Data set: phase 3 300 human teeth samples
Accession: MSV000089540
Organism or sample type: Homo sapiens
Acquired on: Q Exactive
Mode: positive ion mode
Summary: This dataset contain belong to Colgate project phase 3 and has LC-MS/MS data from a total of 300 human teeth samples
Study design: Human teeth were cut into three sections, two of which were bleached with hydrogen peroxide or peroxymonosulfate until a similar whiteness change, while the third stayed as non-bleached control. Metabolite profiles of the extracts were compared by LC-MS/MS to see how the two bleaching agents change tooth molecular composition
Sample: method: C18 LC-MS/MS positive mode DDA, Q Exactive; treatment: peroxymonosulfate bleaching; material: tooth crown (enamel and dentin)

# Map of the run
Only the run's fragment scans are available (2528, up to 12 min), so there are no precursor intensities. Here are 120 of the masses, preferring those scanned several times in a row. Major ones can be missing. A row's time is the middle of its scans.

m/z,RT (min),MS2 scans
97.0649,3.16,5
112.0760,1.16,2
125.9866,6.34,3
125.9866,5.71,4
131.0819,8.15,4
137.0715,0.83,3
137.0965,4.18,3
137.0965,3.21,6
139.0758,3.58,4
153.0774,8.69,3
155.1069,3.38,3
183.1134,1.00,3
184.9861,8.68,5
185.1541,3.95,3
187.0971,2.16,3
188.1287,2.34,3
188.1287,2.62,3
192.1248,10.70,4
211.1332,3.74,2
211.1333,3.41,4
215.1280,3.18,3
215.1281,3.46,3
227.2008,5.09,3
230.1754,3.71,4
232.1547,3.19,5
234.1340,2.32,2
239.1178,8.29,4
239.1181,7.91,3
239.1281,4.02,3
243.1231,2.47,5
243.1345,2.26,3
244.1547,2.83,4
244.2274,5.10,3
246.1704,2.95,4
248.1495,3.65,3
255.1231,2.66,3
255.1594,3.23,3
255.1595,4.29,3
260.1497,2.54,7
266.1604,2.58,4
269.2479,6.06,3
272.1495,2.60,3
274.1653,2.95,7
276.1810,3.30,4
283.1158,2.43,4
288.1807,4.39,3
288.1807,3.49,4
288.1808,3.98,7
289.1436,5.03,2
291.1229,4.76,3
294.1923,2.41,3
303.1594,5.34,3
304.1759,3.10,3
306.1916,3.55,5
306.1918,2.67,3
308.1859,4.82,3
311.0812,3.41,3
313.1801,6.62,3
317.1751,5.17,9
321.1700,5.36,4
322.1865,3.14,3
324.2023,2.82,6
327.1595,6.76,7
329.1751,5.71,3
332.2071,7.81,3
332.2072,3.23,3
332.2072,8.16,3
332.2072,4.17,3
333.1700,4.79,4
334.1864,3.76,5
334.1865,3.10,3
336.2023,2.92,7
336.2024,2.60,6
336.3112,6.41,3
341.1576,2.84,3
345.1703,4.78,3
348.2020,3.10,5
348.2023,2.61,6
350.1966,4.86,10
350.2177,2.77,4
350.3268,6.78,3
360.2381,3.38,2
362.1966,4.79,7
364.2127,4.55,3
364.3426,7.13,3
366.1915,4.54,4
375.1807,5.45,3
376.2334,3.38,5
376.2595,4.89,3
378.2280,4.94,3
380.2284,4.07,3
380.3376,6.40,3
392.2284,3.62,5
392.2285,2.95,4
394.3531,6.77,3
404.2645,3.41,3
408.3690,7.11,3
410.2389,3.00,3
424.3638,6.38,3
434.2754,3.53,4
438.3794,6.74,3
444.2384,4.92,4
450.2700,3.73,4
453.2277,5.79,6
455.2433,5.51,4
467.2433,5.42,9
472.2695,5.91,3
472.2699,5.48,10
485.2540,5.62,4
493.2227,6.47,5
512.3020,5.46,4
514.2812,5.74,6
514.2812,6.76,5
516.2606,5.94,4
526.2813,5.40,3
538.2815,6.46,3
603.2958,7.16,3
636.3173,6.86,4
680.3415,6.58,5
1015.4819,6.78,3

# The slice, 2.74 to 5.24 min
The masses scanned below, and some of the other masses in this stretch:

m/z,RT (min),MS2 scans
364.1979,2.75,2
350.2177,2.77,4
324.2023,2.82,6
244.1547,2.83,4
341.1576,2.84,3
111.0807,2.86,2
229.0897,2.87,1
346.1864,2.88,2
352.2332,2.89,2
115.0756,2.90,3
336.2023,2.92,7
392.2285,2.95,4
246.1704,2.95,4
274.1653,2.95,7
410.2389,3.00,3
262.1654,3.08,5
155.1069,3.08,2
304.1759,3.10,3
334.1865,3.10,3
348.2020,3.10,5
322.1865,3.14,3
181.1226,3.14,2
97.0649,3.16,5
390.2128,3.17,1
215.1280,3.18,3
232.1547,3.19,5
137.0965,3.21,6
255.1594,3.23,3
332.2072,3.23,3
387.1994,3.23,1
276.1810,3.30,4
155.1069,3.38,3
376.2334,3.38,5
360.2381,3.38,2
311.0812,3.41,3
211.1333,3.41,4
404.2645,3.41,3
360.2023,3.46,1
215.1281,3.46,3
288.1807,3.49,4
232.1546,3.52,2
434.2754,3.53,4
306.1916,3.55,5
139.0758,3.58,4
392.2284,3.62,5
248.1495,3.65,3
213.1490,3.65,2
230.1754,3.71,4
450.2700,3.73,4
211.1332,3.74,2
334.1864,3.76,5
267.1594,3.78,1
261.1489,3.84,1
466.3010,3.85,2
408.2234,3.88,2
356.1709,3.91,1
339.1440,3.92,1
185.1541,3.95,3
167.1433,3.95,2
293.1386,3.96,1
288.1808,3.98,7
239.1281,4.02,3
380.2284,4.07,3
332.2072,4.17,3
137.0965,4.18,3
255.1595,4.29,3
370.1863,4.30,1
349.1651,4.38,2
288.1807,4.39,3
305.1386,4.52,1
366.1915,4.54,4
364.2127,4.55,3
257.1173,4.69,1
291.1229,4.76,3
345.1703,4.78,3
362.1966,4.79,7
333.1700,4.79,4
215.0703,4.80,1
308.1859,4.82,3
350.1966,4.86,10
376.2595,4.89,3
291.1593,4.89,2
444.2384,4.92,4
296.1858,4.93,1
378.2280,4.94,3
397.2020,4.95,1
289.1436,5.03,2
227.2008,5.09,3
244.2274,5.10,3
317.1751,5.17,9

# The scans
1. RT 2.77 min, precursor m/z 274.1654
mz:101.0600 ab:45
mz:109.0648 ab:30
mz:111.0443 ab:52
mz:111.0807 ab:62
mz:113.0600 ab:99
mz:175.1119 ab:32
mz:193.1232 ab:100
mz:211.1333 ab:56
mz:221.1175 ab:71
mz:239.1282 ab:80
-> The ion is C13H24NO5+.

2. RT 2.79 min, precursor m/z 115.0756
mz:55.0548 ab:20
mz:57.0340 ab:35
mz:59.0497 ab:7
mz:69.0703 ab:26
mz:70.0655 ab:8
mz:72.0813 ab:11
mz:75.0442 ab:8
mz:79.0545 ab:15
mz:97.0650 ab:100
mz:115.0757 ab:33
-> The ion is C6H11O2+.

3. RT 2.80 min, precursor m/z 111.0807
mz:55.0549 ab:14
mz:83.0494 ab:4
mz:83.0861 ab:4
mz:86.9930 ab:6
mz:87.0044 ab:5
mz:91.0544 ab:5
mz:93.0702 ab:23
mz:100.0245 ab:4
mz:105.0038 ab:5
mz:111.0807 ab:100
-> Fragments: 93.0702 C7H9+, 83.0861 C6H11+, 83.0494 C5H7O+, 55.0549 C4H7+. The ion is C7H11O+.

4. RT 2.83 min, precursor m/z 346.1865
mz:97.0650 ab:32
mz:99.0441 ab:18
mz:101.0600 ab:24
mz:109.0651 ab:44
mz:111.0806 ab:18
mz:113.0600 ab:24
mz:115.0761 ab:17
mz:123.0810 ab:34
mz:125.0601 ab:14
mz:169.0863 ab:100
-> Assigned product ions: 169.0863 C9H13O3+, 109.0651 C7H9O+, 101.0600 C5H9O2+, 97.0650 C6H9O+. The ion is C16H28NO7+.

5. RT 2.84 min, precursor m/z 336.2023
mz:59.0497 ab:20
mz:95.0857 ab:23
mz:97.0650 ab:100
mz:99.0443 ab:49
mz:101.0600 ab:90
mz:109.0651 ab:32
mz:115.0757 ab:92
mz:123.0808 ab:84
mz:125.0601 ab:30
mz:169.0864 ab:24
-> Likely formula C15H26O7 ([M+NH4]+, ion C15H30NO7+).

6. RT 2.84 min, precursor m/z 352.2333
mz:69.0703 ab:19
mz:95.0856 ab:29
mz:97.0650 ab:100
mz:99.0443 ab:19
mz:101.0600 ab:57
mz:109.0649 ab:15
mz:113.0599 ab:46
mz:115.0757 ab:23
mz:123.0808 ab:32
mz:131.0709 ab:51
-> Likely formula C16H30O7 ([M+NH4]+, ion C16H34NO7+).

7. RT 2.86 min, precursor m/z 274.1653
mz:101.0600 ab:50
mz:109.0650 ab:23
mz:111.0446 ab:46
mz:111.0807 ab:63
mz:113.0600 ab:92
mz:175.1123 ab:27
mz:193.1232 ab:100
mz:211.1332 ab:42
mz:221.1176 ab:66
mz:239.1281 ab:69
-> Assigned product ions: 239.1281 C13H19O4+, 221.1176 C13H17O3+, 193.1232 C12H17O2+, 113.0600 C6H9O2+. The ion is C13H24NO5+.

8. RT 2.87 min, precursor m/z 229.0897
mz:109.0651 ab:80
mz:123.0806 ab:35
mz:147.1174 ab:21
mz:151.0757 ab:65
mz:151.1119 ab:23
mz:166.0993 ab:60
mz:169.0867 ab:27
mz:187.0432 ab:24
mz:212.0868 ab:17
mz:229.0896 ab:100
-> Likely formula C11H16O3S ([M+H]+, ion C11H17O3S+).

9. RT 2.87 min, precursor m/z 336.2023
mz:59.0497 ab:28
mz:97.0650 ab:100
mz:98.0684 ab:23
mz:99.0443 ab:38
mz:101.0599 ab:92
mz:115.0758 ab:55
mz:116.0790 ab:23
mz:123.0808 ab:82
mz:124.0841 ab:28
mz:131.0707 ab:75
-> Likely formula C15H26O7 ([M+NH4]+, ion C15H30NO7+).

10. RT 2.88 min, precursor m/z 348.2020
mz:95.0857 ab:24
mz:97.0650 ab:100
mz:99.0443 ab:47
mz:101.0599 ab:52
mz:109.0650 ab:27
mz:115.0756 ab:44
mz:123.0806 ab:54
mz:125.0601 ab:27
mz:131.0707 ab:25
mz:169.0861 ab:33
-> The ion is C16H30NO7+.

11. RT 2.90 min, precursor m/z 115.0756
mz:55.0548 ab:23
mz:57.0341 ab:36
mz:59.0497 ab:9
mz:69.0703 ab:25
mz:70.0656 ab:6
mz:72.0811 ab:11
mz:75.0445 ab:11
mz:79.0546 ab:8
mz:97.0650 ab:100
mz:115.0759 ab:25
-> The ion is C6H11O2+.

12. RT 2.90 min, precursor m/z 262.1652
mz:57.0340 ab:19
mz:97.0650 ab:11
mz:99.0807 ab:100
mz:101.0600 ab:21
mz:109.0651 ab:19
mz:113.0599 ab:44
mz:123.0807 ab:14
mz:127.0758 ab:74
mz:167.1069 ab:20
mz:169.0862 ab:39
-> Fragments: 169.0862 C9H13O3+, 167.1069 C10H15O2+, 127.0758 C7H11O2+, 113.0599 C6H9O2+, 101.0600 C5H9O2+, 99.0807 C6H11O+. The ion is C12H24NO5+.

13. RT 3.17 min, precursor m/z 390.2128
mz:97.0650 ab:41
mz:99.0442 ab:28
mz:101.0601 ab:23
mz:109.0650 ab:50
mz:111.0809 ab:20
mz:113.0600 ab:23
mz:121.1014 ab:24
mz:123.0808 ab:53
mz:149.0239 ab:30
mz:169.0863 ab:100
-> The ion is C18H32NO8+.

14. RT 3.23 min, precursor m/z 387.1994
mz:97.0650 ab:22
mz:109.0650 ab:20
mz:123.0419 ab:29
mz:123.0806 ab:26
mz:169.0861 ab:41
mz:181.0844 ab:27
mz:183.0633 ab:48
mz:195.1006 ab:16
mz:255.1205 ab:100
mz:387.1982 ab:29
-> Assigned product ions: 255.1205 C11H20NaO5+, 183.0633 C7H12NaO4+, 169.0861 C9H13O3+, 123.0419 C5H8NaO2+. Likely formula C17H32O8 ([M+Na]+, ion C17H32NaO8+).

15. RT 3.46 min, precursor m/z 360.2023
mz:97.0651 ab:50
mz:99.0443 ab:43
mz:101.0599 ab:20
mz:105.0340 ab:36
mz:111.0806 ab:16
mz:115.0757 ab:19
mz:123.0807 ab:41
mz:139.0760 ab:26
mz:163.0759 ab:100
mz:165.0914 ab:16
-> Precursor ion composition C17H30NO7+; no structure assigned.

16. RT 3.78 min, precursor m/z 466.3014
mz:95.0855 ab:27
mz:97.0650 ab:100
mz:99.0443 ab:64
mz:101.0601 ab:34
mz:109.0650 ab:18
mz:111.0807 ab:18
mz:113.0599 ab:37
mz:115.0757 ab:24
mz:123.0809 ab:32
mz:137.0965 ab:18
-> Likely formula C22H40O9 ([M+NH4]+, ion C22H44NO9+).

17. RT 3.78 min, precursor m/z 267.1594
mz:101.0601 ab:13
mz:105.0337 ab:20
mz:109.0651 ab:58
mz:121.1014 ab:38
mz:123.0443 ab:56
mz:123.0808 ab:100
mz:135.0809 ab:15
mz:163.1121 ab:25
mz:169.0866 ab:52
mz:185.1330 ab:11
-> Likely formula C15H22O4 ([M+H]+, ion C15H23O4+).

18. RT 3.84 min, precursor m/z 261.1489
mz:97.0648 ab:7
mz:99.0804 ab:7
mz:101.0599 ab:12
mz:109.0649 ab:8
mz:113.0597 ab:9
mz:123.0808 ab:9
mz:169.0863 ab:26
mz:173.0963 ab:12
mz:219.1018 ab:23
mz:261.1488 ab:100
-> The ion is C16H21O3+.

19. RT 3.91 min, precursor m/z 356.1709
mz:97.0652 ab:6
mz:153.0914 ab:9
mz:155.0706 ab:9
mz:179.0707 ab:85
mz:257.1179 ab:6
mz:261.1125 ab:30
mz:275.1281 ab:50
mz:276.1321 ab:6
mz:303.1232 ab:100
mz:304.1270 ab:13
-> Assigned product ions: 303.1232 C17H19O5+, 275.1281 C16H19O4+, 261.1125 C15H17O4+, 179.0707 C10H11O3+. Likely formula C17H22O7 ([M+NH4]+, ion C17H26NO7+).

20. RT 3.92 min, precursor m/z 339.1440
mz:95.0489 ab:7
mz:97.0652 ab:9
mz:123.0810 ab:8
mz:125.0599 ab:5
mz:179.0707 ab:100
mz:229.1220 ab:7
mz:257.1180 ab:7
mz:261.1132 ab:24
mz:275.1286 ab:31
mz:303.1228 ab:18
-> Comes out with scan 19, and the two masses fit one molecule, C17H22O7, as [M+NH4]+ there and [M+H]+ here. The ion is then C17H23O7+.

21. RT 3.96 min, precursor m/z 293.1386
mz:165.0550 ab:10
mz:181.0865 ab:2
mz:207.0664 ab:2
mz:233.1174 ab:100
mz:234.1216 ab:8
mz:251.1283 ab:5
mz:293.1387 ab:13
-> Likely formula C16H20O5 ([M+H]+, ion C16H21O5+).

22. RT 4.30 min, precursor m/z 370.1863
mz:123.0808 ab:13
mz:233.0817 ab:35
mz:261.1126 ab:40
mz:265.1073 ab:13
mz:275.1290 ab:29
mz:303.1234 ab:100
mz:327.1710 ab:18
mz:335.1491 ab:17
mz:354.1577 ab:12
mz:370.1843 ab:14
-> Fragment formulas: 303.1234 C17H19O5+, 261.1126 C15H17O4+. Likely formula C18H24O7 ([M+NH4]+, ion C18H28NO7+).

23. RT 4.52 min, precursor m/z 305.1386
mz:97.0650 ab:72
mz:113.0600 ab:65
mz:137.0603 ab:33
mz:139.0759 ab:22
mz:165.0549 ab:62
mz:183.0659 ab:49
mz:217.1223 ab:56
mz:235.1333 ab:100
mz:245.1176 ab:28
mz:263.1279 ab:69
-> Peaks explained: 235.1333 C14H19O3+, 97.0650 C6H9O+. The ion is C17H21O5+.

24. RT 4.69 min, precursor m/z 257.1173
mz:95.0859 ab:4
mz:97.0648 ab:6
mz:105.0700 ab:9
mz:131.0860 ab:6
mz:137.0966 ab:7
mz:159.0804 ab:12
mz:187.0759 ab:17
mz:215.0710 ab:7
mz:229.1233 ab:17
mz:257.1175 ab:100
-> Fragment formulas: 229.1233 C15H17O2+, 187.0759 C12H11O2+, 159.0804 C11H11O+, 105.0700 C8H9+. The ion is C16H17O3+.

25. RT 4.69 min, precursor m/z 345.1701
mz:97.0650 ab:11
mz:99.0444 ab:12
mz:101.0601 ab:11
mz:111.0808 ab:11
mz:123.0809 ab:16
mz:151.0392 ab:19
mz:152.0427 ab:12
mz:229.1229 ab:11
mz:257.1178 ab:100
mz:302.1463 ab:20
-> Likely formula C20H24O5 ([M+H]+, ion C20H25O5+).

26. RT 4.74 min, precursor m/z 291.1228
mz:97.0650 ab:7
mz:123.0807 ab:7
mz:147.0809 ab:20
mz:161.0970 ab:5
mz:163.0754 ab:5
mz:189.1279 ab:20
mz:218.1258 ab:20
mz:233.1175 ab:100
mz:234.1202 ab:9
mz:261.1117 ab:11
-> Neutral losses: CH2O to 261.1117. Likely formula C16H18O5 ([M+H]+, ion C16H19O5+). A better scan would help confirm this.

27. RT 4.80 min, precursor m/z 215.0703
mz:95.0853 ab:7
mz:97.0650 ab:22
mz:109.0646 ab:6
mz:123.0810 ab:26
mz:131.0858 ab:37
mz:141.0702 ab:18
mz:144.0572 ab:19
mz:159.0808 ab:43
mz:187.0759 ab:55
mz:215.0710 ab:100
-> The ion is C13H11O3+.

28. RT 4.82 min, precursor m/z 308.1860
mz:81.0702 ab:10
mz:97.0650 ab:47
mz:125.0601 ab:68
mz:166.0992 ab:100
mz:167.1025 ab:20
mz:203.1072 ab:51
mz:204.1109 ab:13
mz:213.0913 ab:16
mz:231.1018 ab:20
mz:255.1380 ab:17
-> Likely formula C17H22O4 ([M+NH4]+, ion C17H26NO4+).

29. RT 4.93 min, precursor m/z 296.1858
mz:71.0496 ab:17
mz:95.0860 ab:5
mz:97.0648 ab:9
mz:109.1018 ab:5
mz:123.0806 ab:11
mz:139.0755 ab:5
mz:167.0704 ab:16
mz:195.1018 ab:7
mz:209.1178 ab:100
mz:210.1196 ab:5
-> Likely formula C16H22O4 ([M+NH4]+, ion C16H26NO4+).

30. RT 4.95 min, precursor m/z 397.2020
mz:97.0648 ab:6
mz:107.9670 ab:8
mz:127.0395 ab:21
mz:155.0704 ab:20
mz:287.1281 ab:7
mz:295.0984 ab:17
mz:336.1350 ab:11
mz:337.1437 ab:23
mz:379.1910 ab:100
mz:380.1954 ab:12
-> Tentative composition C24H29O5+.

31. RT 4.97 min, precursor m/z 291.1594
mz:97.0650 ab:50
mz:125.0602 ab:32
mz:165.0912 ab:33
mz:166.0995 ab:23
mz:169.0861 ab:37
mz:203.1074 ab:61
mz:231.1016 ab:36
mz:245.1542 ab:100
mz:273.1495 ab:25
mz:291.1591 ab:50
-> Comes out with scan 28, and together they fit one molecule, C17H22O4, as [M+NH4]+ there and [M+H]+ here. So this ion is probably C17H23O4+.

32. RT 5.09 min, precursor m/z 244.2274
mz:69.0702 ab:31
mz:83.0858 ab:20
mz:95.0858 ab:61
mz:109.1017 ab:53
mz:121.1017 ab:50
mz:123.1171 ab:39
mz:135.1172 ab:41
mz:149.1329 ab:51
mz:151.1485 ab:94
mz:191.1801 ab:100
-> The ion is C14H30NO2+.

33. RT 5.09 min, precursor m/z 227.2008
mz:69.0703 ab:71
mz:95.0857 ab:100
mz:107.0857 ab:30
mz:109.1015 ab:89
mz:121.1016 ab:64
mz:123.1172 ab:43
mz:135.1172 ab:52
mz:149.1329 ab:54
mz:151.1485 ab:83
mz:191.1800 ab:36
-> Likely formula C14H26O2 ([M+H]+, ion C14H27O2+).

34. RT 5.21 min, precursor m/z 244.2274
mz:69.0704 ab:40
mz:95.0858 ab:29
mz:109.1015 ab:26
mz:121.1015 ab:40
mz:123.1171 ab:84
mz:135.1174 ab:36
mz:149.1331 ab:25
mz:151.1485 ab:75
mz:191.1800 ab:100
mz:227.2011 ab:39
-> Appears at about the same time as scan 33, and the two masses fit one molecule, C14H26O2, as [M+H]+ there and [M+NH4]+ here. So this ion is probably C14H30NO2+.

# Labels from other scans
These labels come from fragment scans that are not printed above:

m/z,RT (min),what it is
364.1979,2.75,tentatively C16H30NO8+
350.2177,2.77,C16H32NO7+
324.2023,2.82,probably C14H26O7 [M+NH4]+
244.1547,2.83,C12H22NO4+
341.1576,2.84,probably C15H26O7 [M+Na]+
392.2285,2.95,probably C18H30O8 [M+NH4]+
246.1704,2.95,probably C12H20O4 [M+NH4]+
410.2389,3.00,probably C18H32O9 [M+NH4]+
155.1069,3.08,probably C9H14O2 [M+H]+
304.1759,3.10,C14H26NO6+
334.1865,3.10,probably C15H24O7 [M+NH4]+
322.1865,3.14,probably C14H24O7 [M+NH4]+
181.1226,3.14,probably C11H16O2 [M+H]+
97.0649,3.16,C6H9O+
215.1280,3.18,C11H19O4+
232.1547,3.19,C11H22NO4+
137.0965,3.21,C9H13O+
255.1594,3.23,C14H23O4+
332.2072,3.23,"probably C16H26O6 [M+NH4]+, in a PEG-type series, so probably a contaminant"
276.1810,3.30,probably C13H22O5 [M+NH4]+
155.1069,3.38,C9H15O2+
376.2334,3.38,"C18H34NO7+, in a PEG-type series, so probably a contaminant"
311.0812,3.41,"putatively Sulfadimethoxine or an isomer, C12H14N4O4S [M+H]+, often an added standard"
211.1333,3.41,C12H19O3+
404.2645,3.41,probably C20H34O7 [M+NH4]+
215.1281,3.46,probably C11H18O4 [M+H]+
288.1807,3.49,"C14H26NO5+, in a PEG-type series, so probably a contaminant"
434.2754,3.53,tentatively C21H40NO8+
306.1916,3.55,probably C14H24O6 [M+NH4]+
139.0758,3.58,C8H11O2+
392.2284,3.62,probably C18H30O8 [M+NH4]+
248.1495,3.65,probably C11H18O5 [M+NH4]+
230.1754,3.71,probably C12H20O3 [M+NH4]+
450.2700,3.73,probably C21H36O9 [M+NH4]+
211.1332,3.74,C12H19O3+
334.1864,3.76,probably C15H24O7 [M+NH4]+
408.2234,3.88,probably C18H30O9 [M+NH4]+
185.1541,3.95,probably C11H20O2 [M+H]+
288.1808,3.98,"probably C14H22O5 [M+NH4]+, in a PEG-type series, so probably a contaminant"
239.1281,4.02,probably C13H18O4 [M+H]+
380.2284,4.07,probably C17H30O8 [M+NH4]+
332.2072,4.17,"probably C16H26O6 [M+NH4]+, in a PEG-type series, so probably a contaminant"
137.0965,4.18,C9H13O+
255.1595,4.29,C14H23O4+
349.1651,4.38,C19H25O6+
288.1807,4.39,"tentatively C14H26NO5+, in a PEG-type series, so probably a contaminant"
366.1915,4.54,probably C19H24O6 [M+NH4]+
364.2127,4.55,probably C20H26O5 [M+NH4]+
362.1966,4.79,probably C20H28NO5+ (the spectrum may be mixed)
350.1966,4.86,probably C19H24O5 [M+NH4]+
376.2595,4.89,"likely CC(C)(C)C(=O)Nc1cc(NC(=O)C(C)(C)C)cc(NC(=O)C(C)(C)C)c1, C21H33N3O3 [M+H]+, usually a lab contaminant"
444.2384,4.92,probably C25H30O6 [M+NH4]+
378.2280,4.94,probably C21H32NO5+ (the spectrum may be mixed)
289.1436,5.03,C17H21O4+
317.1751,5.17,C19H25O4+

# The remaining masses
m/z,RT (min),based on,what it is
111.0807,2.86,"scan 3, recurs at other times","C7H11O+ (perhaps background, or a peak's tail)"
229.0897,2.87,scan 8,probably C11H16O3S [M+H]+
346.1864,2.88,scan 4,C16H28NO7+
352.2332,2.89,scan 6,probably C16H30O7 [M+NH4]+
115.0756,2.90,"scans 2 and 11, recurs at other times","C6H11O2+ (perhaps background, or a peak's tail)"
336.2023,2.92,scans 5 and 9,probably C15H26O7 [M+NH4]+
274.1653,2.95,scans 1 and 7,C13H24NO5+
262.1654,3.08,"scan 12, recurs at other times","C12H24NO5+ (perhaps background, or a peak's tail)"
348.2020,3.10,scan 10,C16H30NO7+
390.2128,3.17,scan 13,C18H32NO8+
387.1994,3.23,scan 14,probably C17H32O8 [M+Na]+
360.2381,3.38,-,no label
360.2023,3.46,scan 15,C17H30NO7+
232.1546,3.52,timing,probably [M+NH4]+ of the molecule that gives 215.1281 (C11H18O4)
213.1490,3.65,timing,probably [M+H]+ of the molecule that gives 230.1754 (C12H20O3)
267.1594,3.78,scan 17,probably C15H22O4 [M+H]+
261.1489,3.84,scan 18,C16H21O3+
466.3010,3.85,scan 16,probably C22H40O9 [M+NH4]+
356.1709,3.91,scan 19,probably C17H22O7 [M+NH4]+
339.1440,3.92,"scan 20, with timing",probably [M+H]+ of the molecule that gives 356.1709 (C17H22O7)
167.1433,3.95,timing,probably [M+H-H2O]+ of the molecule that gives 185.1541 (C11H20O2)
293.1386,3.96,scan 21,probably C16H20O5 [M+H]+
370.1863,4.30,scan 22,probably C18H24O7 [M+NH4]+
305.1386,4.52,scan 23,C17H21O5+
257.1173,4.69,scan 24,C16H17O3+
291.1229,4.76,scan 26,probably C16H18O5 [M+H]+
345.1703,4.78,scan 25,probably C20H24O5 [M+H]+
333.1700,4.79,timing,probably [M+H]+ of the molecule that gives 350.1966 (C19H24O5)
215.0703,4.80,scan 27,C13H11O3+
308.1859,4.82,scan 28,probably C17H22O4 [M+NH4]+
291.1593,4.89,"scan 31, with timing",probably [M+H]+ of the molecule that gives 308.1859 (C17H22O4)
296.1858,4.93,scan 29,probably C16H22O4 [M+NH4]+
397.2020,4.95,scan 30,tentatively C24H29O5+
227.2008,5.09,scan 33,probably C14H26O2 [M+H]+
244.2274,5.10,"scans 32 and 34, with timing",probably [M+NH4]+ of the molecule that gives 227.2008 (C14H26O2)

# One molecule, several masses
- At 3.46 min, 2 masses probably come from one molecule, C11H18O4: 215.1281 [M+H]+ and 232.1546 [M+NH4]+.
- At 3.71 min, 2 masses probably come from one molecule, C12H20O3: 230.1754 [M+NH4]+ and 213.1490 [M+H]+.
- At 3.91 min, 2 masses probably come from one molecule, C17H22O7: 356.1709 [M+NH4]+ and 339.1440 [M+H]+.
- At 3.95 min, 2 masses probably come from one molecule, C11H20O2: 185.1541 [M+H]+ and 167.1433 [M+H-H2O]+.
- At 4.82 min, 2 masses probably come from one molecule, C17H22O4: 308.1859 [M+NH4]+ and 291.1593 [M+H]+.
- At 4.86 min, 2 masses probably come from one molecule, C19H24O5: 350.1966 [M+NH4]+ and 333.1700 [M+H]+.
- At 5.09 min, 2 masses probably come from one molecule, C14H26O2: 227.2008 [M+H]+ and 244.2274 [M+NH4]+.